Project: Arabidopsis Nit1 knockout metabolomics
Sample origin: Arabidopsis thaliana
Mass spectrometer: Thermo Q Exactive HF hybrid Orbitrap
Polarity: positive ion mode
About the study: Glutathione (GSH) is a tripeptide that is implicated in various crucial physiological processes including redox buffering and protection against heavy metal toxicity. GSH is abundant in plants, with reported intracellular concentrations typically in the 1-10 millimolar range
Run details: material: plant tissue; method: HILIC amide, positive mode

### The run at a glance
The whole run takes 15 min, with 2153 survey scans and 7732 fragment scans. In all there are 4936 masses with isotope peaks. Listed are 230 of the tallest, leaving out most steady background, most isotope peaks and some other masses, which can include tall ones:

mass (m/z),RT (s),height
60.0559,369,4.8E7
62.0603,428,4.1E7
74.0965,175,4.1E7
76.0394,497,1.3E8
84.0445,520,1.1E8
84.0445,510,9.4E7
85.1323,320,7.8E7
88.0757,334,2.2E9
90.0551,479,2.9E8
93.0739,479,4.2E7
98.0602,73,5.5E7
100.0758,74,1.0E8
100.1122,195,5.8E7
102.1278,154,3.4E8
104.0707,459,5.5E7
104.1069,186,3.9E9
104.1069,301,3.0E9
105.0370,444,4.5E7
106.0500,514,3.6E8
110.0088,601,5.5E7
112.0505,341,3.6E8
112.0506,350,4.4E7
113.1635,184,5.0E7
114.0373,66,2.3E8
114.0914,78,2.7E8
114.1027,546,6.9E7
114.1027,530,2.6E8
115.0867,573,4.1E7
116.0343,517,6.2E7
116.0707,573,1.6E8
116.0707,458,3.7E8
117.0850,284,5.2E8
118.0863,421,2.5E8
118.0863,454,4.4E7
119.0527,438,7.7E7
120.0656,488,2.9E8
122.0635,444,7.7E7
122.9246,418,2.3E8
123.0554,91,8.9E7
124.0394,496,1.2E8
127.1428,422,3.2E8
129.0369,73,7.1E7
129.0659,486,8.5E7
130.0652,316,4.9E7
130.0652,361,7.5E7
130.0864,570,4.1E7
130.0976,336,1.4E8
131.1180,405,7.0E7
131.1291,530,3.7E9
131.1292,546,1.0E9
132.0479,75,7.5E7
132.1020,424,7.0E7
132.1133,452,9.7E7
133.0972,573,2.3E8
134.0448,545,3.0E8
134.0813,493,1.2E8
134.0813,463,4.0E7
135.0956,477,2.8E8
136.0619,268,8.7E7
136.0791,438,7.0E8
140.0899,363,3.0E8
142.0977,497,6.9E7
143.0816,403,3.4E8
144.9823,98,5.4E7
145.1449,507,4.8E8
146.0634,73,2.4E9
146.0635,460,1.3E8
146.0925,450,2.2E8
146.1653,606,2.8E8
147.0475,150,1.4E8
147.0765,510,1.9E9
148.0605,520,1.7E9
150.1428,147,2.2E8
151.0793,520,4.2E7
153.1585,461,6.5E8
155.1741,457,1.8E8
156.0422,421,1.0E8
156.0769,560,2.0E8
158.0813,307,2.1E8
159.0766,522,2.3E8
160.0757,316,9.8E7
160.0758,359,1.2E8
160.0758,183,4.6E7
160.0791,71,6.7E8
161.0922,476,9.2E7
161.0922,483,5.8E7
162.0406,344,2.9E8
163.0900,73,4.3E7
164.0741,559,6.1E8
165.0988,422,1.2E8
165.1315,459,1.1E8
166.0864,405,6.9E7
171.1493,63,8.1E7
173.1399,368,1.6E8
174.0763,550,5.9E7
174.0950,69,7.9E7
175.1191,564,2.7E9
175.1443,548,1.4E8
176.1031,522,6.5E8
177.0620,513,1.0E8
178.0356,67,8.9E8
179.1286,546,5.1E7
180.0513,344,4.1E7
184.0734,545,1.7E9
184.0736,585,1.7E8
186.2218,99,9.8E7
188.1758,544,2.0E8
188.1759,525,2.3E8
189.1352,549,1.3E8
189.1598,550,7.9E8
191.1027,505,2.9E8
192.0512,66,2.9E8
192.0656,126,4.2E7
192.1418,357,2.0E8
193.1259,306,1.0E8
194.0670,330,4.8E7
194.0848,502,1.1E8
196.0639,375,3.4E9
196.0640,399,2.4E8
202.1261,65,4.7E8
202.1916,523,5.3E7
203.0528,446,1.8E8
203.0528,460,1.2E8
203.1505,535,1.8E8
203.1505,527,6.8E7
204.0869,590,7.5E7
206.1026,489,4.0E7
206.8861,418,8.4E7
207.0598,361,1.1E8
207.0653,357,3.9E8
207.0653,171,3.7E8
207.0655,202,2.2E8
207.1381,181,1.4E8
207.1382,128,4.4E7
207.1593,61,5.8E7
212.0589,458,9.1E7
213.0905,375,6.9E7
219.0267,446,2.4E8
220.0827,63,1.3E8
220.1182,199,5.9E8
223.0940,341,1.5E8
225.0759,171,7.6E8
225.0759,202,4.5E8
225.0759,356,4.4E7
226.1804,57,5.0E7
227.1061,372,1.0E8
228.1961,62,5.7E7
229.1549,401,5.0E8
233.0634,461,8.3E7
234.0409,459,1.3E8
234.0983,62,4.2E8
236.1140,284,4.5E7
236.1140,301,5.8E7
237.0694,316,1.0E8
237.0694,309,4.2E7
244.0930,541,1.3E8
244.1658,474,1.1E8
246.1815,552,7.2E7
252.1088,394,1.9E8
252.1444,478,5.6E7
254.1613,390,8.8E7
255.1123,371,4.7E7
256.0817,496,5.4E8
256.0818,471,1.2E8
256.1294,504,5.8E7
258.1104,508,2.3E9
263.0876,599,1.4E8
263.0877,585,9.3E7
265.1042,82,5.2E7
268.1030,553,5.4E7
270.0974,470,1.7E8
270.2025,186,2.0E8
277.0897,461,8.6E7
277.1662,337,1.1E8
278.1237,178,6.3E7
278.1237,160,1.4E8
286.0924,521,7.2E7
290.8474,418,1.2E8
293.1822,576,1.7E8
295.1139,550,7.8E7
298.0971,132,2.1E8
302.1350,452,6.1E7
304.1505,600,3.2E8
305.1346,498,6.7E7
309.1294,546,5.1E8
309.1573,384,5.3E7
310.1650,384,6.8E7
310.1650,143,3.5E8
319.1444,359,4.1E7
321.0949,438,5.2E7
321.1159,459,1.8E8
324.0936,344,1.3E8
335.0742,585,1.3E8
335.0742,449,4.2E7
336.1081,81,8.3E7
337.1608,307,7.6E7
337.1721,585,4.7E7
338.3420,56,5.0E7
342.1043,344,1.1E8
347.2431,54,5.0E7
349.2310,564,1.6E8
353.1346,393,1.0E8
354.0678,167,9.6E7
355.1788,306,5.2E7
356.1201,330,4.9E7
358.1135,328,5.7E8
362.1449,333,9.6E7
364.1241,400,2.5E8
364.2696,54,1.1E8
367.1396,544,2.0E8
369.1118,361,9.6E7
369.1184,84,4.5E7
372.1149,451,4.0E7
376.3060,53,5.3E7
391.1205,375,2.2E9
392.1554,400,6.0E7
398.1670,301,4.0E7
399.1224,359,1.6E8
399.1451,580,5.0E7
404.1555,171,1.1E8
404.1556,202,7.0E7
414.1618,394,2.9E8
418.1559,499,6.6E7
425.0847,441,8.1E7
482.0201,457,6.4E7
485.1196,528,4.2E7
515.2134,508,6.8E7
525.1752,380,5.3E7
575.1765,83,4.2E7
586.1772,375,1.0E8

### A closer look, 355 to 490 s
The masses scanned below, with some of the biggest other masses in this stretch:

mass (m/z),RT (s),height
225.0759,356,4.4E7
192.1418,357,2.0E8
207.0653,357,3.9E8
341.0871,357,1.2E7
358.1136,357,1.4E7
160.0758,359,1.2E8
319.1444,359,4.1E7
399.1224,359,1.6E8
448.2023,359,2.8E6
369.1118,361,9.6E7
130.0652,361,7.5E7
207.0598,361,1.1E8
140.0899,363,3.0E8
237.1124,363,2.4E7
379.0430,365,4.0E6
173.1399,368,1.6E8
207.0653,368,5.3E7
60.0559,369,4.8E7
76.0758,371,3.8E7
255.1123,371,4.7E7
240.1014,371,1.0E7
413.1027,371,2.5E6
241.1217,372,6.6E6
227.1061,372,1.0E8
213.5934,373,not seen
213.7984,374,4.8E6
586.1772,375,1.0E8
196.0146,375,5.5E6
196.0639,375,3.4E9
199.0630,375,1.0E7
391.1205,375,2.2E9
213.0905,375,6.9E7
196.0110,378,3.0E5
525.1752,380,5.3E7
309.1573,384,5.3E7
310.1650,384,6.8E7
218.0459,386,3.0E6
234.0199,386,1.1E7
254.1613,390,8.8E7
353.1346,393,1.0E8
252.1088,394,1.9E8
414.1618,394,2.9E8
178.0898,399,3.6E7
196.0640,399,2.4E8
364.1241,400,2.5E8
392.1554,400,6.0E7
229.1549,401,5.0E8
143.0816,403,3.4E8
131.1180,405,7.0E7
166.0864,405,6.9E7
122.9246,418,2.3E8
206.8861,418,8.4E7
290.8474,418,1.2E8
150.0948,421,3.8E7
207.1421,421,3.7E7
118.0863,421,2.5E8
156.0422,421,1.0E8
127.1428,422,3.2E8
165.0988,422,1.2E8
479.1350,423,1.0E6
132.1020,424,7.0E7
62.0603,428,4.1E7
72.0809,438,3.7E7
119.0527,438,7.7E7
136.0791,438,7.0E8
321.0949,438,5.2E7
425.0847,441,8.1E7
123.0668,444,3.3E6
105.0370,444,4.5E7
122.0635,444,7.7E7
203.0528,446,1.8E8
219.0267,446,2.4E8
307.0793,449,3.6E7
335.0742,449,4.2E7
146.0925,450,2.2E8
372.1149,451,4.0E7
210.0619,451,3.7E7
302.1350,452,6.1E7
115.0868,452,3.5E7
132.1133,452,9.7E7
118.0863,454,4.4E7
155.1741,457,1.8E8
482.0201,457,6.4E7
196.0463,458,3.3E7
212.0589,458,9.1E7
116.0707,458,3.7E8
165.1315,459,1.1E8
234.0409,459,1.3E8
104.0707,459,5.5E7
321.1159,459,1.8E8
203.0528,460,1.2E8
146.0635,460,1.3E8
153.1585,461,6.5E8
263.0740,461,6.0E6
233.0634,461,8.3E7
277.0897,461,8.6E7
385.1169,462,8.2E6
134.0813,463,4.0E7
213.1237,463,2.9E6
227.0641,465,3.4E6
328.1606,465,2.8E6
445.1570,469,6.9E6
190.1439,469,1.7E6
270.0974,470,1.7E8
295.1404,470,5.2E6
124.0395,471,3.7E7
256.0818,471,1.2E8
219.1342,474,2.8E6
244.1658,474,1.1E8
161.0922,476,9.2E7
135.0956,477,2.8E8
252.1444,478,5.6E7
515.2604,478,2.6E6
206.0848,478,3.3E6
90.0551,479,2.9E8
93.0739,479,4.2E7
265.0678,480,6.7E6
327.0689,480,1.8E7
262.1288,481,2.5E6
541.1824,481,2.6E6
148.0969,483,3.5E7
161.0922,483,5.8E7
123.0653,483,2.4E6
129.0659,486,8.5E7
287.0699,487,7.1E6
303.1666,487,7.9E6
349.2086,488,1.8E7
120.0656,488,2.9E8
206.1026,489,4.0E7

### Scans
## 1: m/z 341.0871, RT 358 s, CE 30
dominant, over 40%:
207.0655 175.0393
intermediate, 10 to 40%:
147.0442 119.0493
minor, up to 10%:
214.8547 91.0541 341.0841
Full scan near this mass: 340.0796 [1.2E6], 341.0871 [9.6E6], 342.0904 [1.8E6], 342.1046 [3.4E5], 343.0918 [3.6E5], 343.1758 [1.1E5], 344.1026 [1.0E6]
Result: Formula C15H16O9, ion [M+H]+. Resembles Sinapoyl malate (COc1cc(C=CC(=O)OC(CC(=O)O)C(=O)O)cc(OC)c1O) but not peak for peak; possibly an isomer.
Fragment ions: 91.0541 C7H7+; 119.0493 C8H7O+; 147.0442 C9H7O2+; 175.0393 C10H7O3+; 207.0655 C11H11O4+; 341.0841 C15H17O9+ precursor

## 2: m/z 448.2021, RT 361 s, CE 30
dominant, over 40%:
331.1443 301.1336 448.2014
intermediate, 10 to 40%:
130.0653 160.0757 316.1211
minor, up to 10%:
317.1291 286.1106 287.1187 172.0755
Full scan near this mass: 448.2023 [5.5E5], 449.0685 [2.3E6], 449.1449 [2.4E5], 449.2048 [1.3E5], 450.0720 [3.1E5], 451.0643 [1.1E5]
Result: Candidate ion formulas, none certain: C29H26N3O2+ 0.64. If right, neutral C29H25N3O2, [M+H]+. Under C29H26N3O2+: assigned product ions: 331.1443 C21H19N2O2+, 317.1291 C20H17N2O2+, 301.1336 C20H17N2O+, 287.1187 C19H15N2O+, 172.0755 C11H10NO+, 160.0757 C10H10NO+, 130.0653 C9H8N+.

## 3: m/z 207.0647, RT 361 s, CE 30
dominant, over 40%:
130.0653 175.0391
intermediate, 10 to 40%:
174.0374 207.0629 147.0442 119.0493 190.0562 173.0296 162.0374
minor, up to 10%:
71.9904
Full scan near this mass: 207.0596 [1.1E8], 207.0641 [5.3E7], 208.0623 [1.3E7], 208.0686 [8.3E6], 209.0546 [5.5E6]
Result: The ion is C11H11O4+. May be an in-source fragment. Some main peaks are unassigned, so the spectrum may be mixed. The spectrum may be mixed.

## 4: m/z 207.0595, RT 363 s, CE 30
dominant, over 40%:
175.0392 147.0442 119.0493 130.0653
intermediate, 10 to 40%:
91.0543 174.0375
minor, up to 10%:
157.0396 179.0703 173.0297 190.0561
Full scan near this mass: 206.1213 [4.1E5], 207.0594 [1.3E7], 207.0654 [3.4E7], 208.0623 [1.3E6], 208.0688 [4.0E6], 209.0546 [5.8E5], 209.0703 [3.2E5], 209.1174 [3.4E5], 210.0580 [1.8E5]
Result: Best ion formula, uncertain: C10H11N2OS+. A better scan would help confirm this. The spectrum may be mixed.

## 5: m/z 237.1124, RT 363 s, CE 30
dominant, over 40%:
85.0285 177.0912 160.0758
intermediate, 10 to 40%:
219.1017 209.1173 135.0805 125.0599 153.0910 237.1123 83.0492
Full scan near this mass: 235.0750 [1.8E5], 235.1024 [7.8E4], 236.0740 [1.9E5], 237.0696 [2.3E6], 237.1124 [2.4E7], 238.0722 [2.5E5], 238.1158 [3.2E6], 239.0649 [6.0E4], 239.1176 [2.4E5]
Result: Likely formula C13H16O4 ([M+H]+, ion C13H17O4+).
Fragment ions: 83.0492 C5H7O+; 85.0285 C4H5O2+; 125.0599 C7H9O2+; 135.0805 C9H11O+; 153.0910 C9H13O2+ (loss of C4H4O2); 177.0912 C11H13O2+ (loss of C2H4O2); 209.1173 C12H17O3+ (loss of CO); 219.1017 C13H15O3+ (loss of H2O); 237.1123 C13H17O4+ precursor
Ranked candidates for C13H16O4 [M+H]+: CC1(C)CC(=O)C2=C(C1)OC1OC(=O)CC21C: 0.05; CC1(C)CC(=O)C2=C(C1)OC1(C)OC(=O)CC21: 0.05; other: 0.90

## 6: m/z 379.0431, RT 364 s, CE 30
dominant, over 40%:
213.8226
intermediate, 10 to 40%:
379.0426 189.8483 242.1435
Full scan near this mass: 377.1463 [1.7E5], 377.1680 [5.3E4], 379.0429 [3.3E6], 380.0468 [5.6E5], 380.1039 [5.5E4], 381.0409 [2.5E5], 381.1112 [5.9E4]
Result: The ion is C15H16KO9+. Another ion of the same compound would help confirm this. Some main peaks are unassigned, so the spectrum may be mixed.

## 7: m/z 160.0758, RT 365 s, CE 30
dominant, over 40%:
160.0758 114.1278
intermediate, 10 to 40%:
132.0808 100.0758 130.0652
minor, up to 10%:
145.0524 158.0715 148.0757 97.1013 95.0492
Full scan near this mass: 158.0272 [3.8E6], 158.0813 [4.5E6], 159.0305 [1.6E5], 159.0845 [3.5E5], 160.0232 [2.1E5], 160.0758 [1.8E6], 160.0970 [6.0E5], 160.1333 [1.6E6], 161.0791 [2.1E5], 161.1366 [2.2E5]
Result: The ion is C10H10NO+. May be an in-source fragment. The spectrum may be mixed.

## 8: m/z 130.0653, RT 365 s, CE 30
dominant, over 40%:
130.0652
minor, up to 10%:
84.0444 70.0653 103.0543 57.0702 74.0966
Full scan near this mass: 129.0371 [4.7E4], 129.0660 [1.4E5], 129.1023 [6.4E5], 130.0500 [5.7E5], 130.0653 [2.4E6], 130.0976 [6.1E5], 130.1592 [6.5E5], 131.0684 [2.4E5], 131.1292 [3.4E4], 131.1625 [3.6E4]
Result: The ion is C9H8N+. A better scan would help confirm this.

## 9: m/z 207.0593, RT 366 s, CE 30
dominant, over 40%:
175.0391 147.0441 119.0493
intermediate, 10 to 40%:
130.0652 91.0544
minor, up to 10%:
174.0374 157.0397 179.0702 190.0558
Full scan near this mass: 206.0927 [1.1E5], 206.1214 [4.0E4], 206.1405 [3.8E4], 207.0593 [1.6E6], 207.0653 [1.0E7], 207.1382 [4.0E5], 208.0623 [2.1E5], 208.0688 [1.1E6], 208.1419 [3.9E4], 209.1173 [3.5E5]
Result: Best ion formula, uncertain: C10H11N2OS+. A better scan would help confirm this. Some main peaks are unassigned, so the spectrum may be mixed. The spectrum may be mixed.

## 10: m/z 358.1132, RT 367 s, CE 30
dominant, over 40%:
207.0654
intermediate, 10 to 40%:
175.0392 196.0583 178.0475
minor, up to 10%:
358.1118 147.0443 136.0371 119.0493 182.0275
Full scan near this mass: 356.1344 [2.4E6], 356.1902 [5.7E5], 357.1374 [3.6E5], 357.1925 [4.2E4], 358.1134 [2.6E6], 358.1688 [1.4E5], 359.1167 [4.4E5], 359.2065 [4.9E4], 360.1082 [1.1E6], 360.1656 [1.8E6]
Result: Comes out with scan 1, and together they fit one molecule, C15H16O9, as [M+H]+ there and [M+NH4]+ here. Tentatively Sinapoyl malate, COc1cc(C=CC(=O)OC(CC(=O)O)C(=O)O)cc(OC)c1O (C15H16O9, [M+NH4]+).
Fragment ions: 147.0443 C9H7O2+; 175.0392 C10H7O3+; 207.0654 C11H11O4+; 358.1118 C15H20NO9+ precursor
Ranked candidates for C15H16O9 [M+NH4]+: Sinapoyl malate, COc1cc(C=CC(=O)OC(CC(=O)O)C(=O)O)cc(OC)c1O: 0.54; other: 0.46

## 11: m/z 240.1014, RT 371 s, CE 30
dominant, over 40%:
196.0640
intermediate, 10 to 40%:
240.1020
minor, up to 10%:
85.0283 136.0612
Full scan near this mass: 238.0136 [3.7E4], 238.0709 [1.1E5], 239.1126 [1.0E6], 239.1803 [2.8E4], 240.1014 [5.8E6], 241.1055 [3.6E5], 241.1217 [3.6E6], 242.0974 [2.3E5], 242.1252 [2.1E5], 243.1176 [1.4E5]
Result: Candidate ion formulas, none certain: C7H18N3O4S+ 0.82. If right, neutral C7H17N3O4S, [M+H]+.

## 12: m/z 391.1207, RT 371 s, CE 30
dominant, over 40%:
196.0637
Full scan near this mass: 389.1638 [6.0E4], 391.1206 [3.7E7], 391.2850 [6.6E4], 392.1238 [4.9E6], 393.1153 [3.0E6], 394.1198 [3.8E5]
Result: [2M+H]+ of C6H13NO4S, probably MES, O=S(=O)(O)CCN1CCOCC1. Another ion of the same compound would help confirm this.
Fragment ions: 196.0637 C6H14NO4S+

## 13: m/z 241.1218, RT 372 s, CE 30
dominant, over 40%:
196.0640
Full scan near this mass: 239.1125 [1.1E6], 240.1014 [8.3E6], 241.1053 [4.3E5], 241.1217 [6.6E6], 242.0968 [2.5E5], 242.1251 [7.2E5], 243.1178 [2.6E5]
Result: Best ion formula, uncertain: C8H21N2O4S+. A better scan would help confirm this.
Fragment ions: 196.0640 C6H14NO4S+ (loss of C2H7N)

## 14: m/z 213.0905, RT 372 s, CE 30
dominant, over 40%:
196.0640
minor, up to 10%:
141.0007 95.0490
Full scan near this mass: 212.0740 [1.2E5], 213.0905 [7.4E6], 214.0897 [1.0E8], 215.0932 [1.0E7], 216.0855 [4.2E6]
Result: Elutes with scan 12, and the two masses fit one molecule, C6H13NO4S, as [2M+H]+ there and [M+NH4]+ here. That would make the ion C6H17N2O4S+.
Fragment ions: 196.0640 C6H14NO4S+ (loss of NH3)
Ranked candidates for C6H13NO4S [M+NH4]+: MES, O=S(=O)(O)CCN1CCOCC1: 0.16; other: 0.84

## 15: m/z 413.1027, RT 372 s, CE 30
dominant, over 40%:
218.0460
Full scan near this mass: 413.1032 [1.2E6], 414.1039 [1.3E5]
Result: Tentatively MES, O=S(=O)(O)CCN1CCOCC1 or a related isomer (C6H13NO4S, [2M+Na]+). Another ion of the same compound would help confirm this.
Fragment ions: 218.0460 C6H13NNaO4S+

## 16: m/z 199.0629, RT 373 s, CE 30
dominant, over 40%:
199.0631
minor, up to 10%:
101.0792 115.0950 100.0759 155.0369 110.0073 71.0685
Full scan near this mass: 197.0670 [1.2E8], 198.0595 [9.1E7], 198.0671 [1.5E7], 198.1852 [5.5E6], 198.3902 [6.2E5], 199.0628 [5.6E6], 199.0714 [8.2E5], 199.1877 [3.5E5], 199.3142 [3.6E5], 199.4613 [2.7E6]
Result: The ion is C6H13FNO3S+. The selected precursor is its M+1 isotope peak.

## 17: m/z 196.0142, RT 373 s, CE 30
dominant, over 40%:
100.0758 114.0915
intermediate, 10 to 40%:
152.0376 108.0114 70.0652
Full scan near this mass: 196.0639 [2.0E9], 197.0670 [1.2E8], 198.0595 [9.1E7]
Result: No annotation. The spectrum may be mixed.

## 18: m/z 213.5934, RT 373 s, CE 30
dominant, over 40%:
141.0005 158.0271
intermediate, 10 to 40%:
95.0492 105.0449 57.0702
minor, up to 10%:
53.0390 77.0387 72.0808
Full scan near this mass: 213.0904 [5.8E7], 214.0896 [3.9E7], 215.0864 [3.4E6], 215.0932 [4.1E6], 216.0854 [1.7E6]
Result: Unassigned.

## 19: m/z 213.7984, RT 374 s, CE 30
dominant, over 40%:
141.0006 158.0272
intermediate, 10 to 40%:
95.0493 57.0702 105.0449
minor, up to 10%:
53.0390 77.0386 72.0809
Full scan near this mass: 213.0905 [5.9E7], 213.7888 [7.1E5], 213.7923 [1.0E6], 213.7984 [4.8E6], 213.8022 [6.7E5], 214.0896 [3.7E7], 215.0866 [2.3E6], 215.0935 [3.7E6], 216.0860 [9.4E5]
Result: Not annotated. The spectrum may be mixed.

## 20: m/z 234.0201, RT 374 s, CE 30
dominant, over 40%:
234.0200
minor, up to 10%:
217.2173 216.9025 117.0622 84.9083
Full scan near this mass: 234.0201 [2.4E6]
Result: The ion is C6H13KNO4S+. Another ion of the same compound would help confirm this.

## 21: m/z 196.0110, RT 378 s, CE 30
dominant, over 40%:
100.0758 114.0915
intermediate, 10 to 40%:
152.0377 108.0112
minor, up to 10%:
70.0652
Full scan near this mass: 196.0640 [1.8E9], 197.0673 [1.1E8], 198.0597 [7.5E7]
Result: Not annotated. The spectrum may be mixed.

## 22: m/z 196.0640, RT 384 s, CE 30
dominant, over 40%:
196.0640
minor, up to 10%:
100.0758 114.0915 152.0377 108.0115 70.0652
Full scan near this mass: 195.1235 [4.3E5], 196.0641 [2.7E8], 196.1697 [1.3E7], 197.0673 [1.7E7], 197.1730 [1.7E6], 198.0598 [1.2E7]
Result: This mass peaks at the same time as that of scan 12, and the two masses fit one molecule, C6H13NO4S, as [2M+H]+ there and [M+H]+ here. C6H13NO4S, seen as [M+H]+. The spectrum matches MES, O=S(=O)(O)CCN1CCOCC1 (MSI level 2).
Fragment ions: 70.0652 C4H8N+; 100.0758 C5H10NO+ methylene-morpholinium; 108.0115 C2H6NO2S+ (loss of C4H8O2); 114.0915 C6H12NO+ from *CCN1CCOCC1; 152.0377 C4H10NO3S+ (loss of C2H4O); 196.0640 C6H14NO4S+ precursor

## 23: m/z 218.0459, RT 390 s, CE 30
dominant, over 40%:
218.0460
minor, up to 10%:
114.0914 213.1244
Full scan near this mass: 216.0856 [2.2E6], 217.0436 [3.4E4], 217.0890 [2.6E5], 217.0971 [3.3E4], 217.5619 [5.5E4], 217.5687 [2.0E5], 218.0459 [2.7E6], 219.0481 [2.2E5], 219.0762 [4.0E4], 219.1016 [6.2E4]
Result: Likely MES, O=S(=O)(O)CCN1CCOCC1 or a close isomer (C6H13NO4S, [M+Na]+). A better scan would help confirm this.
Fragment ions: 114.0914 C6H12NO+; 218.0460 C6H13NNaO4S+ precursor
Ranked candidates for C6H13NO4S [M+Na]+: MES, O=S(=O)(O)CCN1CCOCC1: 0.16; other: 0.84

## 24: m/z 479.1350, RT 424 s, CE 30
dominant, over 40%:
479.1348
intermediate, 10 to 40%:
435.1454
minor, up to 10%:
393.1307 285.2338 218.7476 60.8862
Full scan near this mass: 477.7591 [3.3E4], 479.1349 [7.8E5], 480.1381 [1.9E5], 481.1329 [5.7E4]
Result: Losses from the precursor: CO2 to 435.1454. Candidate ion formulas, none certain: C27H27O4S2+ 0.19.

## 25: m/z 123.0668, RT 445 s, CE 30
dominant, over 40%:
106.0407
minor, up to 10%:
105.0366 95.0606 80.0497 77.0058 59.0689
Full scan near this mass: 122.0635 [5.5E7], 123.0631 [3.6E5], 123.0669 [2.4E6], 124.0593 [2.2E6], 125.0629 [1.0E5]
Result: The ion is C4H12NOS+. The selected precursor is its M+1 isotope peak.

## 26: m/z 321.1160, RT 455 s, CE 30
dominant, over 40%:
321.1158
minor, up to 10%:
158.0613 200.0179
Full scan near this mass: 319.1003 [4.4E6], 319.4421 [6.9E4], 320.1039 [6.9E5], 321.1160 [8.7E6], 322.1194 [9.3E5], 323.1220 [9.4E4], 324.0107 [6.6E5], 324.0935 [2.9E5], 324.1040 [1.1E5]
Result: The ion is C11H22NaO9+. Another ion of the same compound would help confirm this.

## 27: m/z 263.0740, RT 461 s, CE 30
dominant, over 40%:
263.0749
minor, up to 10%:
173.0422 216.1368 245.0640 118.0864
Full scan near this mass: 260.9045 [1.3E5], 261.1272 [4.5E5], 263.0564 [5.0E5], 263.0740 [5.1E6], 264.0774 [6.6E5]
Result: Best ion formula, uncertain: C8H16NaO8+.
Fragment ions: 173.0422 C5H10NaO5+ (loss of C3H6O3); 245.0640 C8H14NaO7+ (loss of H2O); 263.0749 C8H16NaO8+ precursor
Ranked candidates for C8H16O8 [M+Na]+: 6-(1,2,3-trihydroxypropyl)oxane-2,3,4,5-tetrol, OCC(O)C(O)C1OC(O)C(O)C(O)C1O: 0.11; glycero-galacto-Octulose, OCC(O)C1OC(O)(CO)C(O)C(O)C1O: 0.09; other: 0.80

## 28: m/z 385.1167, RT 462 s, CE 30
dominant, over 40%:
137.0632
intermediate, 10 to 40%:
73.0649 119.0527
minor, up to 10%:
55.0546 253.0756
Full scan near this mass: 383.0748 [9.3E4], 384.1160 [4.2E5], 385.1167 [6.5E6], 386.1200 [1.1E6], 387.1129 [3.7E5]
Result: The ion is C14H25O10S+. Another ion of the same compound would help confirm this.
Fragment ions: 55.0546 C4H7+; 73.0649 C4H9O+; 119.0527 C5H11OS+; 137.0632 C5H13O2S+

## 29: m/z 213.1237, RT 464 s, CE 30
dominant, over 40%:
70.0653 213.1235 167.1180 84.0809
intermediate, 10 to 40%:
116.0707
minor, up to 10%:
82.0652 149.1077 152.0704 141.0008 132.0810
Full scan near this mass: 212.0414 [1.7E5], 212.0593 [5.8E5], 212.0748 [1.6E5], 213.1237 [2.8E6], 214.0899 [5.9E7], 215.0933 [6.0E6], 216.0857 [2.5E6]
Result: Likely formula C10H16N2O3 ([M+H]+, ion C10H17N2O3+).
Fragment ions: 70.0653 C4H8N+; 82.0652 C5H8N+; 84.0809 C5H10N+; 116.0707 C5H10NO2+ (loss of C5H7NO); 149.1077 C9H13N2+ (loss of CH2O2 + H2O); 152.0704 C8H10NO2+ (loss of C2H7NO); 167.1180 C9H15N2O+ (loss of CH2O2); 213.1235 C10H17N2O3+ precursor
Ranked candidates for C10H16N2O3 [M+H]+: Pro-Pro, O=C(O)C1CCCN1C(=O)C1CCCN1: 0.34; other: 0.66

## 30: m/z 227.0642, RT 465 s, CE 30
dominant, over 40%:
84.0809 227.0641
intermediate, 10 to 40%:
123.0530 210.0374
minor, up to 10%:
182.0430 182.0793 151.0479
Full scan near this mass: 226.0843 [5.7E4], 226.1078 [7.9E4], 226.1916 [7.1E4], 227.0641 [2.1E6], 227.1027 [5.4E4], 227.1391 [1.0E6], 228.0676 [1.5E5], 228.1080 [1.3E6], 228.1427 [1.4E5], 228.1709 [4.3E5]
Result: Likely formula C7H12N2O5 ([M+Na]+, ion C7H12N2NaO5+).
Fragment ions: 84.0809 C5H10N+; 123.0530 C4H8N2NaO+; 210.0374 C7H9NNaO5+ (loss of NH3); 227.0641 C7H12N2NaO5+ precursor
Ranked candidates for C7H12N2O5 [M+Na]+: 5-amino-2-[(2-hydroxyacetyl)amino]-5-oxopentanoic acid, NC(=O)CCC(NC(=O)CO)C(=O)O (in silico): 0.19; other: 0.81

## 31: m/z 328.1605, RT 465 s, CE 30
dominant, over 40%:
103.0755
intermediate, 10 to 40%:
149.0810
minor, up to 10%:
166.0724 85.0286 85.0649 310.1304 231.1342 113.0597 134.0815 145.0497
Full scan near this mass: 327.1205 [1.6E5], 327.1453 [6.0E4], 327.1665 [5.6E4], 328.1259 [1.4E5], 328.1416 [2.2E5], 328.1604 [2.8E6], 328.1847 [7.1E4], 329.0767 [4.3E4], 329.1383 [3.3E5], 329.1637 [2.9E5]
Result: Likely formula C12H22O9 ([M+NH4]+, ion C12H26NO9+).
Fragment ions: 85.0286 C4H5O2+; 85.0649 C5H9O+; 103.0755 C5H11O2+; 149.0810 C6H13O4+

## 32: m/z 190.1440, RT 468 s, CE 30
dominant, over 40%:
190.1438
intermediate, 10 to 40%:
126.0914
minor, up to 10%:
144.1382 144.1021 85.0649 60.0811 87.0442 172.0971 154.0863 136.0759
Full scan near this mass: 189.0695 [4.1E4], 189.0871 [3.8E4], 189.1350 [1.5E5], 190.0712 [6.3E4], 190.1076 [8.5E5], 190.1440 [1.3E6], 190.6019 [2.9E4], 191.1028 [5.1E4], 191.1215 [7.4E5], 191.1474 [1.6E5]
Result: The ion is C9H20NO3+.
Fragment ions: 60.0811 C3H10N+; 85.0649 C5H9O+; 87.0442 C4H7O2+; 126.0914 C7H12NO+; 144.1021 C7H14NO2+ (loss of C2H6O); 144.1382 C8H18NO+ (loss of CH2O2); 190.1438 C9H20NO3+ precursor

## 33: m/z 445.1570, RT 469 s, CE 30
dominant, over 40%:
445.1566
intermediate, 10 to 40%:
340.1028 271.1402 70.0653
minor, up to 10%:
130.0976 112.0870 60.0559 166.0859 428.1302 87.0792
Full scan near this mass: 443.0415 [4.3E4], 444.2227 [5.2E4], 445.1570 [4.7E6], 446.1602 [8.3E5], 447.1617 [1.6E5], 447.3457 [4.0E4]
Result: Best ion formula, uncertain: C17H25N4O10+.
Fragment ions: 70.0653 C4H8N+; 112.0870 C5H10N3+; 130.0976 C5H12N3O+; 166.0859 C9H12NO2+; 271.1402 C11H19N4O4+; 340.1028 C15H18NO8+; 428.1302 C17H22N3O10+ (loss of NH3); 445.1566 C17H25N4O10+ precursor

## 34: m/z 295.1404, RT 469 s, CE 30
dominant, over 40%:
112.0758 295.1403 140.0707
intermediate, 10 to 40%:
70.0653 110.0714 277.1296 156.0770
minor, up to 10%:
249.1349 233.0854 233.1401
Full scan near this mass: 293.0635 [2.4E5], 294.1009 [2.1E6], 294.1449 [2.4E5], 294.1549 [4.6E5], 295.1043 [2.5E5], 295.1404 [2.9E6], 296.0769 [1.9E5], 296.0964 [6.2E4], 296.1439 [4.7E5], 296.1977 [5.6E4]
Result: Likely formula C13H18N4O4 ([M+H]+, ion C13H19N4O4+).
Fragment ions: 70.0653 C4H8N+; 110.0714 C5H8N3+; 112.0758 C6H10NO+; 140.0707 C7H10NO2+; 156.0770 C6H10N3O2+; 249.1349 C12H17N4O2+ (loss of CH2O2); 277.1296 C13H17N4O3+ (loss of H2O); 295.1403 C13H19N4O4+ precursor
Ranked candidates for C13H18N4O4 [M+H]+: CC(=O)N1CCCC1C(=O)NC(Cc1cnc[nH]1)C(=O)O (in silico): 0.22; other: 0.78

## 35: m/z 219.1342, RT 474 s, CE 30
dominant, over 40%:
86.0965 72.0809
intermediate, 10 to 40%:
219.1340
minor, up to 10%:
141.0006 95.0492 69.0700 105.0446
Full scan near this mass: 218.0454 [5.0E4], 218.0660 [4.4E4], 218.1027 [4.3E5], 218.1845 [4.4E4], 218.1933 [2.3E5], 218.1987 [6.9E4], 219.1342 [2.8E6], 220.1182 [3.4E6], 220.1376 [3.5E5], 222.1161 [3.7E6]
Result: The ion is C9H19N2O4+. Class: Carboxylic acids and derivatives.
Fragment ions: 72.0809 C4H10N+; 86.0965 C5H12N+; 95.0492 C6H7O+; 219.1340 C9H19N2O4+ precursor

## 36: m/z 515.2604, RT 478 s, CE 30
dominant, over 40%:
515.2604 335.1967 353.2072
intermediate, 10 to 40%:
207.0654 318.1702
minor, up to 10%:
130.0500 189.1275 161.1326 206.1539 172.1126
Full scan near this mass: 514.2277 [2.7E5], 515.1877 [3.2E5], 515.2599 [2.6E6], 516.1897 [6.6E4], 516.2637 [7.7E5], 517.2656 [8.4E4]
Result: Best ion formula, uncertain: C24H39N2O10+.
Fragment ions: 130.0500 C5H8NO3+; 161.1326 C12H17+; 172.1126 C12H14N+; 189.1275 C13H17O+; 206.1539 C13H20NO+; 207.0654 C11H11O4+; 318.1702 C18H24NO4+; 335.1967 C18H27N2O4+; 353.2072 C18H29N2O5+; 515.2604 C24H39N2O10+ precursor

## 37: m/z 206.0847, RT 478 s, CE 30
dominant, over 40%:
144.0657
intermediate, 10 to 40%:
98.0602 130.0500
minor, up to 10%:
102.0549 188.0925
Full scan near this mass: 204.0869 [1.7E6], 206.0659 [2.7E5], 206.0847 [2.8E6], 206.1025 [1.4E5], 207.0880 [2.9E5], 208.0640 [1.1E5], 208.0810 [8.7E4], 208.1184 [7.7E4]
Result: The ion is C8H16NO3S+.
Fragment ions: 98.0602 C5H8NO+; 130.0500 C5H8NO3+ (loss of C3H8S); 144.0657 C6H10NO3+ (loss of C2H6S)

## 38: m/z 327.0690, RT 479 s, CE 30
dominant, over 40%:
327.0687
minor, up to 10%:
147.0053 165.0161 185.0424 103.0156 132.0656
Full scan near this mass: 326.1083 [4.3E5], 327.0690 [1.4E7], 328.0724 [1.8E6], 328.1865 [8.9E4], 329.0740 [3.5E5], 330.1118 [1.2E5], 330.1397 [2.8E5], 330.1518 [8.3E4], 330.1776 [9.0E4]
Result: Likely formula C12H16O9 ([M+Na]+, ion C12H16NaO9+).
Fragment ions: 103.0156 C5H4NaO+; 147.0053 C6H4NaO3+; 165.0161 C6H6NaO4+; 185.0424 C6H10NaO5+; 327.0687 C12H16NaO9+ precursor
Ranked candidates for C12H16O9 [M+Na]+: O=C(O)c1ccc(COC2OC(CO)C(O)C(O)C2O)o1 (in silico): 0.10; O=c1ccoc(CO)c1OC1OC(CO)C(O)C(O)C1O: 0.04; O=c1ccoc(COC2OC(CO)C(O)C(O)C2O)c1O (in silico): 0.04; other: 0.82

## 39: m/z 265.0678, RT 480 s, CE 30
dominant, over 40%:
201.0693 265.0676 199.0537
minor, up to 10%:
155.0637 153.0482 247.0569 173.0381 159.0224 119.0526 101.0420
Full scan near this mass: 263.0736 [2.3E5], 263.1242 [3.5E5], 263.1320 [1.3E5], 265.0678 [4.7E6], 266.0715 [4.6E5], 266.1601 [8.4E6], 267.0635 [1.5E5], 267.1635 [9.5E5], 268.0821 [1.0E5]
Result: Likely formula C9H16N2O3S2 ([M+H]+, ion C9H17N2O3S2+).
Fragment ions: 153.0482 C7H9N2S+; 155.0637 C7H11N2S+; 199.0537 C8H11N2O2S+; 201.0693 C8H13N2O2S+ (loss of CH4OS); 247.0569 C9H15N2O2S2+ (loss of H2O); 265.0676 C9H17N2O3S2+ precursor
Ranked candidates for C9H16N2O3S2 [M+H]+: C[S+]([O-])CCCCNC1=NC(C(=O)O)CS1 (in silico): 0.16; other: 0.84

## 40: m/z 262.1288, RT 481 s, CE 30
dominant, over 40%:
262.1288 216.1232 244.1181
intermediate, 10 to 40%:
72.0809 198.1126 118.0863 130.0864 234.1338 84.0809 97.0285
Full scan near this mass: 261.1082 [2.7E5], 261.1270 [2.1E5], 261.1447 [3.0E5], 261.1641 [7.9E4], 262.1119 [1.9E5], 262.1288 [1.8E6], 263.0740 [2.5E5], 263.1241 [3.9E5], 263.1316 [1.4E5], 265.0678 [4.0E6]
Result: The ion is C11H20NO6+.
Fragment ions: 72.0809 C4H10N+; 84.0809 C5H10N+; 97.0285 C5H5O2+; 118.0863 C5H12NO2+; 130.0864 C6H12NO2+; 198.1126 C10H16NO3+ (loss of CH2O2 + H2O); 216.1232 C10H18NO4+ (loss of CH2O2); 234.1338 C10H20NO5+ (loss of CO); 244.1181 C11H18NO5+ (loss of H2O); 262.1288 C11H20NO6+ precursor

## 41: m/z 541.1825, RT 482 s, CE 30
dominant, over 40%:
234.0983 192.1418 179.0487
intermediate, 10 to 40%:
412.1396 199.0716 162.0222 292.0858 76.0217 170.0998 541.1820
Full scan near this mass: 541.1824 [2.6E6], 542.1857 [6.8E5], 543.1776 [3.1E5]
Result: Likely formula C20H36N4O7S3 ([M+H]+, ion C20H37N4O7S3+). Class: Carboxylic acids and derivatives.
Fragment ions: 76.0217 C2H6NS+; 162.0222 C5H8NO3S+; 170.0998 C9H16NS+; 192.1418 C9H22NOS+; 199.0716 C8H11N2O4+; 292.0858 C11H18NO6S+; 412.1396 C15H30N3O4S3+; 541.1820 C20H37N4O7S3+ precursor

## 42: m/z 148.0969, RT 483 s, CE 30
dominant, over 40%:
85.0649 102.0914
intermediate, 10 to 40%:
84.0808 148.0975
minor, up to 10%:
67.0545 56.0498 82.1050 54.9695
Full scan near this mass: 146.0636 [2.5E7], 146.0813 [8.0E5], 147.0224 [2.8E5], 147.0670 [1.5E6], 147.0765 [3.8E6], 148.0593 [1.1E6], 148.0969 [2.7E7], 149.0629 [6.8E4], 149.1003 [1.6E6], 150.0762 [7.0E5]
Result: The ion is C6H14NO3+. Class: Carboxylic acids and derivatives.
Fragment ions: 67.0545 C5H7+; 84.0808 C5H10N+ (loss of CH2O2 + H2O); 85.0649 C5H9O+ (loss of CH5NO2); 102.0914 C5H12NO+ (loss of CH2O2); 148.0975 C6H14NO3+ precursor

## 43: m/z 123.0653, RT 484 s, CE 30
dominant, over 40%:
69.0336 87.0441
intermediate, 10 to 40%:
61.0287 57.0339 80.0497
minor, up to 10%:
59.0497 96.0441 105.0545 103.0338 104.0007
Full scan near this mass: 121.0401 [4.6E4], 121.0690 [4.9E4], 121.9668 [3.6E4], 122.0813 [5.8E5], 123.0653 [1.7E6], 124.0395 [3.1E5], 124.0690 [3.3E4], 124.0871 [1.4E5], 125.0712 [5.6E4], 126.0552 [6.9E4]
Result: Neutral formula C4H10O4 ([M+H]+); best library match Erythritol, SMILES OCC(O)C(O)CO.
Fragment ions: 57.0339 C3H5O+; 59.0497 C3H7O+ (loss of CH2O2 + H2O); 61.0287 C2H5O2+ (loss of C2H6O2); 69.0336 C4H5O+ (loss of 3 H2O); 87.0441 C4H7O2+ (loss of 2 H2O); 105.0545 C4H9O3+ (loss of H2O)

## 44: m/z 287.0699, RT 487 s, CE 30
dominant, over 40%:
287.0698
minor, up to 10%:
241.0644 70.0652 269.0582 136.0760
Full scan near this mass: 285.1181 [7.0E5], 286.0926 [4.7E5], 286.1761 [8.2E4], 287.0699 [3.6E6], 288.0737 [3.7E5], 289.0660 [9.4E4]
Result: The ion is C11H15N2O5S+.
Fragment ions: 70.0652 C4H8N+; 136.0760 C8H10NO+; 241.0644 C10H13N2O3S+ (loss of CH2O2); 287.0698 C11H15N2O5S+ precursor

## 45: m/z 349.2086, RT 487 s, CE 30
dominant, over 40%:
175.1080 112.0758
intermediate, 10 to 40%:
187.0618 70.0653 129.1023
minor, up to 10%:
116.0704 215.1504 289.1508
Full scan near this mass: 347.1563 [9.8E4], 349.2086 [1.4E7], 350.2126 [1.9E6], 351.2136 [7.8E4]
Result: The ion is C14H29N4O6+.
Fragment ions: 70.0653 C4H8N+; 112.0758 C6H10NO+; 116.0704 C5H10NO2+; 129.1023 C6H13N2O+; 175.1080 C7H15N2O3+; 187.0618 C9H7N4O+; 215.1504 C9H19N4O2+

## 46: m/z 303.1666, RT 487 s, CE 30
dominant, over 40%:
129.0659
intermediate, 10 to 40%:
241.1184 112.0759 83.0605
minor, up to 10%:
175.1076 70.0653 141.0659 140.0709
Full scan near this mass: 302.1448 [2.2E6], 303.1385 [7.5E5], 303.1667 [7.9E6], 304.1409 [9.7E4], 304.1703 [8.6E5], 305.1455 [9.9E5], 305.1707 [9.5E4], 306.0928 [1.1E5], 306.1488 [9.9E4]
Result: The ion is C12H23N4O5+.
Fragment ions: 70.0653 C4H8N+; 83.0605 C4H7N2+; 112.0759 C6H10NO+; 129.0659 C5H9N2O2+; 140.0709 C7H10NO2+; 141.0659 C6H9N2O2+; 175.1076 C7H15N2O3+; 241.1184 C11H17N2O4+ (loss of CH6N2O)

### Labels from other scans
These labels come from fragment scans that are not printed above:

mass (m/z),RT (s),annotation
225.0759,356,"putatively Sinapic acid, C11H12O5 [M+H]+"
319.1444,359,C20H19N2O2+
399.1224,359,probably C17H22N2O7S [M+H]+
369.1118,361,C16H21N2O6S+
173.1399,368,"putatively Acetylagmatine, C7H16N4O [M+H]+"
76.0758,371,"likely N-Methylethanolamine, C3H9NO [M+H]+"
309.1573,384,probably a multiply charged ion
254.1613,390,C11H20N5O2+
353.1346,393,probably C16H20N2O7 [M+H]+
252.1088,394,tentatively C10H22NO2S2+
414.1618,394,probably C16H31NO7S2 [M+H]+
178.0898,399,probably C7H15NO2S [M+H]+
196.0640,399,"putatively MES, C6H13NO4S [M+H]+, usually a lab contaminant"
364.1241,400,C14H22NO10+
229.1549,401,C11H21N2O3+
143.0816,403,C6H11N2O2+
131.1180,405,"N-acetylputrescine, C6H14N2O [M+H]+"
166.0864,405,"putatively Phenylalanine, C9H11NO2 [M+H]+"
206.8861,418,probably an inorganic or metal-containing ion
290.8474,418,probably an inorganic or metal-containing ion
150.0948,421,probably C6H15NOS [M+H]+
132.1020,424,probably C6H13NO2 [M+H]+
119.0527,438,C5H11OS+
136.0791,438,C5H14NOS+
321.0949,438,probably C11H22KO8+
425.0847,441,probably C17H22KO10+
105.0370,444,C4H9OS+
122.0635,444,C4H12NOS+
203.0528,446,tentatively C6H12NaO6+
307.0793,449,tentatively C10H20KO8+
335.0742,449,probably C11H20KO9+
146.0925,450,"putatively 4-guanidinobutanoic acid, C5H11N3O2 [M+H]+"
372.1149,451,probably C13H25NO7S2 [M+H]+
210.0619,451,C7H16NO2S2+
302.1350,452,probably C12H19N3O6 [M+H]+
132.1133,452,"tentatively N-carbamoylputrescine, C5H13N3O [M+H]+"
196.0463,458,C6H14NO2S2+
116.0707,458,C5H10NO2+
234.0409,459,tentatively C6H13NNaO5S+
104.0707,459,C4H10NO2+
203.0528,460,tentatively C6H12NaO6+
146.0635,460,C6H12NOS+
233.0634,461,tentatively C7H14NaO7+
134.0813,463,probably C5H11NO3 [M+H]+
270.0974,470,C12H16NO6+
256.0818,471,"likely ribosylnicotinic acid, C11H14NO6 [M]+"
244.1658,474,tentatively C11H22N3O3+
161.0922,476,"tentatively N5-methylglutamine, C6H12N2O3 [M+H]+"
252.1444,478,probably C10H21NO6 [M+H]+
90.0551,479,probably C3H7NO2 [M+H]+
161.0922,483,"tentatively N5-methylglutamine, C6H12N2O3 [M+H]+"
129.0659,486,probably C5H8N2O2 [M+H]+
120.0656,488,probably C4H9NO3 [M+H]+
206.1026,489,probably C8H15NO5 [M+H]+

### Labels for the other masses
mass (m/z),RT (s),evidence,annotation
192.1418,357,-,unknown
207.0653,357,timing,probably [M+H-H2O]+ of the molecule that gives 225.0759 (putatively Sinapic acid)
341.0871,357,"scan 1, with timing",probably [M+H]+ of the molecule that gives 358.1136 (tentatively Sinapoyl malate)
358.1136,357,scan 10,"tentatively Sinapoyl malate, C15H16O9 [M+NH4]+"
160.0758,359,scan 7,probably C10H10NO+ (the spectrum may be mixed)
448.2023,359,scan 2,unknown
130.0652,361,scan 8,probably C9H8N+
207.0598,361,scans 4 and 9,tentatively C10H11N2OS+ (the spectrum may be mixed)
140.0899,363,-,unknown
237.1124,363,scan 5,probably C13H16O4 [M+H]+
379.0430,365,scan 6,probably C15H16KO9+ (the spectrum may be mixed)
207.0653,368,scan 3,probably C11H11O4+ (the spectrum may be mixed)
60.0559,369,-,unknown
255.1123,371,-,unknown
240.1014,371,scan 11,unknown
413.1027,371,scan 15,"tentatively MES or an isomer, C6H13NO4S [2M+Na]+, usually a lab contaminant"
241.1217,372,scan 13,tentatively C8H21N2O4S+
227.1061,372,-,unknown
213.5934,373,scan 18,unknown
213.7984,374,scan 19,unknown
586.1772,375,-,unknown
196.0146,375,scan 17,unknown
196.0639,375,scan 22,"putatively MES, C6H13NO4S [M+H]+, usually a lab contaminant"
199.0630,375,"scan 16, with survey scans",probably an isotope peak of 196.0639
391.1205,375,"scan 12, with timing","probably [2M+H]+ of the molecule that gives 196.0639 (putatively MES), usually a lab contaminant"
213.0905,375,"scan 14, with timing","probably [M+NH4]+ of the molecule that gives 196.0639 (putatively MES), usually a lab contaminant"
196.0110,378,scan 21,unknown
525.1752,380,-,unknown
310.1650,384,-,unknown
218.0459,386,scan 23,"likely MES or an isomer, C6H13NO4S [M+Na]+, usually a lab contaminant"
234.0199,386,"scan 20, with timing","probably [M+K]+ of the molecule that gives 218.0459 (likely MES or an isomer), usually a lab contaminant"
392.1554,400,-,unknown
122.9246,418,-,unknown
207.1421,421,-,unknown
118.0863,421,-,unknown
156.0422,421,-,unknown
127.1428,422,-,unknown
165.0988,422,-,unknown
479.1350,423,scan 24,unknown
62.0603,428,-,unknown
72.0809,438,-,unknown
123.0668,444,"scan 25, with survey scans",probably an isotope peak of 122.0635
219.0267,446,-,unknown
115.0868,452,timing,probably [M+H-NH3]+ of the molecule that gives 132.1133 (tentatively N-carbamoylputrescine)
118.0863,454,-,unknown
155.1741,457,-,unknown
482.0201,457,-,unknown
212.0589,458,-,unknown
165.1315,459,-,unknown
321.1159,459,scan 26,probably C11H22NaO9+
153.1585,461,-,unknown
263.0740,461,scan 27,tentatively C8H16NaO8+
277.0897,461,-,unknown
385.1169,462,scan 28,probably C14H25O10S+
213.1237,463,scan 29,probably C10H16N2O3 [M+H]+
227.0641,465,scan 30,probably C7H12N2O5 [M+Na]+
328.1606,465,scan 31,probably C12H22O9 [M+NH4]+
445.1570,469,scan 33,tentatively C17H25N4O10+
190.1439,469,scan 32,C9H20NO3+
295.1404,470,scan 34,probably C13H18N4O4 [M+H]+
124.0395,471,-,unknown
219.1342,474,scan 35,C9H19N2O4+
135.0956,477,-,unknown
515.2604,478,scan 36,tentatively C24H39N2O10+
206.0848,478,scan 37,C8H16NO3S+
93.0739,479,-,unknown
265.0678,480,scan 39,probably C9H16N2O3S2 [M+H]+
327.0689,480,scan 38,probably C12H16O9 [M+Na]+
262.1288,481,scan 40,C11H20NO6+
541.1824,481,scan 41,probably C20H36N4O7S3 [M+H]+
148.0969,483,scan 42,C6H14NO3+
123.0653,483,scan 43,"putatively Erythritol, C4H10O4 [M+H]+"
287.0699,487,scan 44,C11H15N2O5S+
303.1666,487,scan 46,C12H23N4O5+
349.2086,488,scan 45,C14H29N4O6+

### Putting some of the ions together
- At 356 s, 2 masses probably come from one molecule, putatively Sinapic acid (C11H12O5): 225.0759 [M+H]+ and 207.0653 [M+H-H2O]+.
- At 357 s, 2 masses probably come from one molecule, tentatively Sinapoyl malate (C15H16O9): 358.1136 [M+NH4]+ and 341.0871 [M+H]+.
- At 375 s, 3 masses probably come from one molecule, putatively MES (C6H13NO4S), usually a lab contaminant: 196.0639 [M+H]+, 213.0905 [M+NH4]+ and 391.1205 [2M+H]+.
- At 386 s, 2 masses probably come from one molecule, likely MES or an isomer (C6H13NO4S), usually a lab contaminant: 218.0459 [M+Na]+ and 234.0199 [M+K]+.
- At 452 s, 2 masses probably come from one molecule, tentatively N-carbamoylputrescine (C5H13N3O): 132.1133 [M+H]+ and 115.0868 [M+H-NH3]+.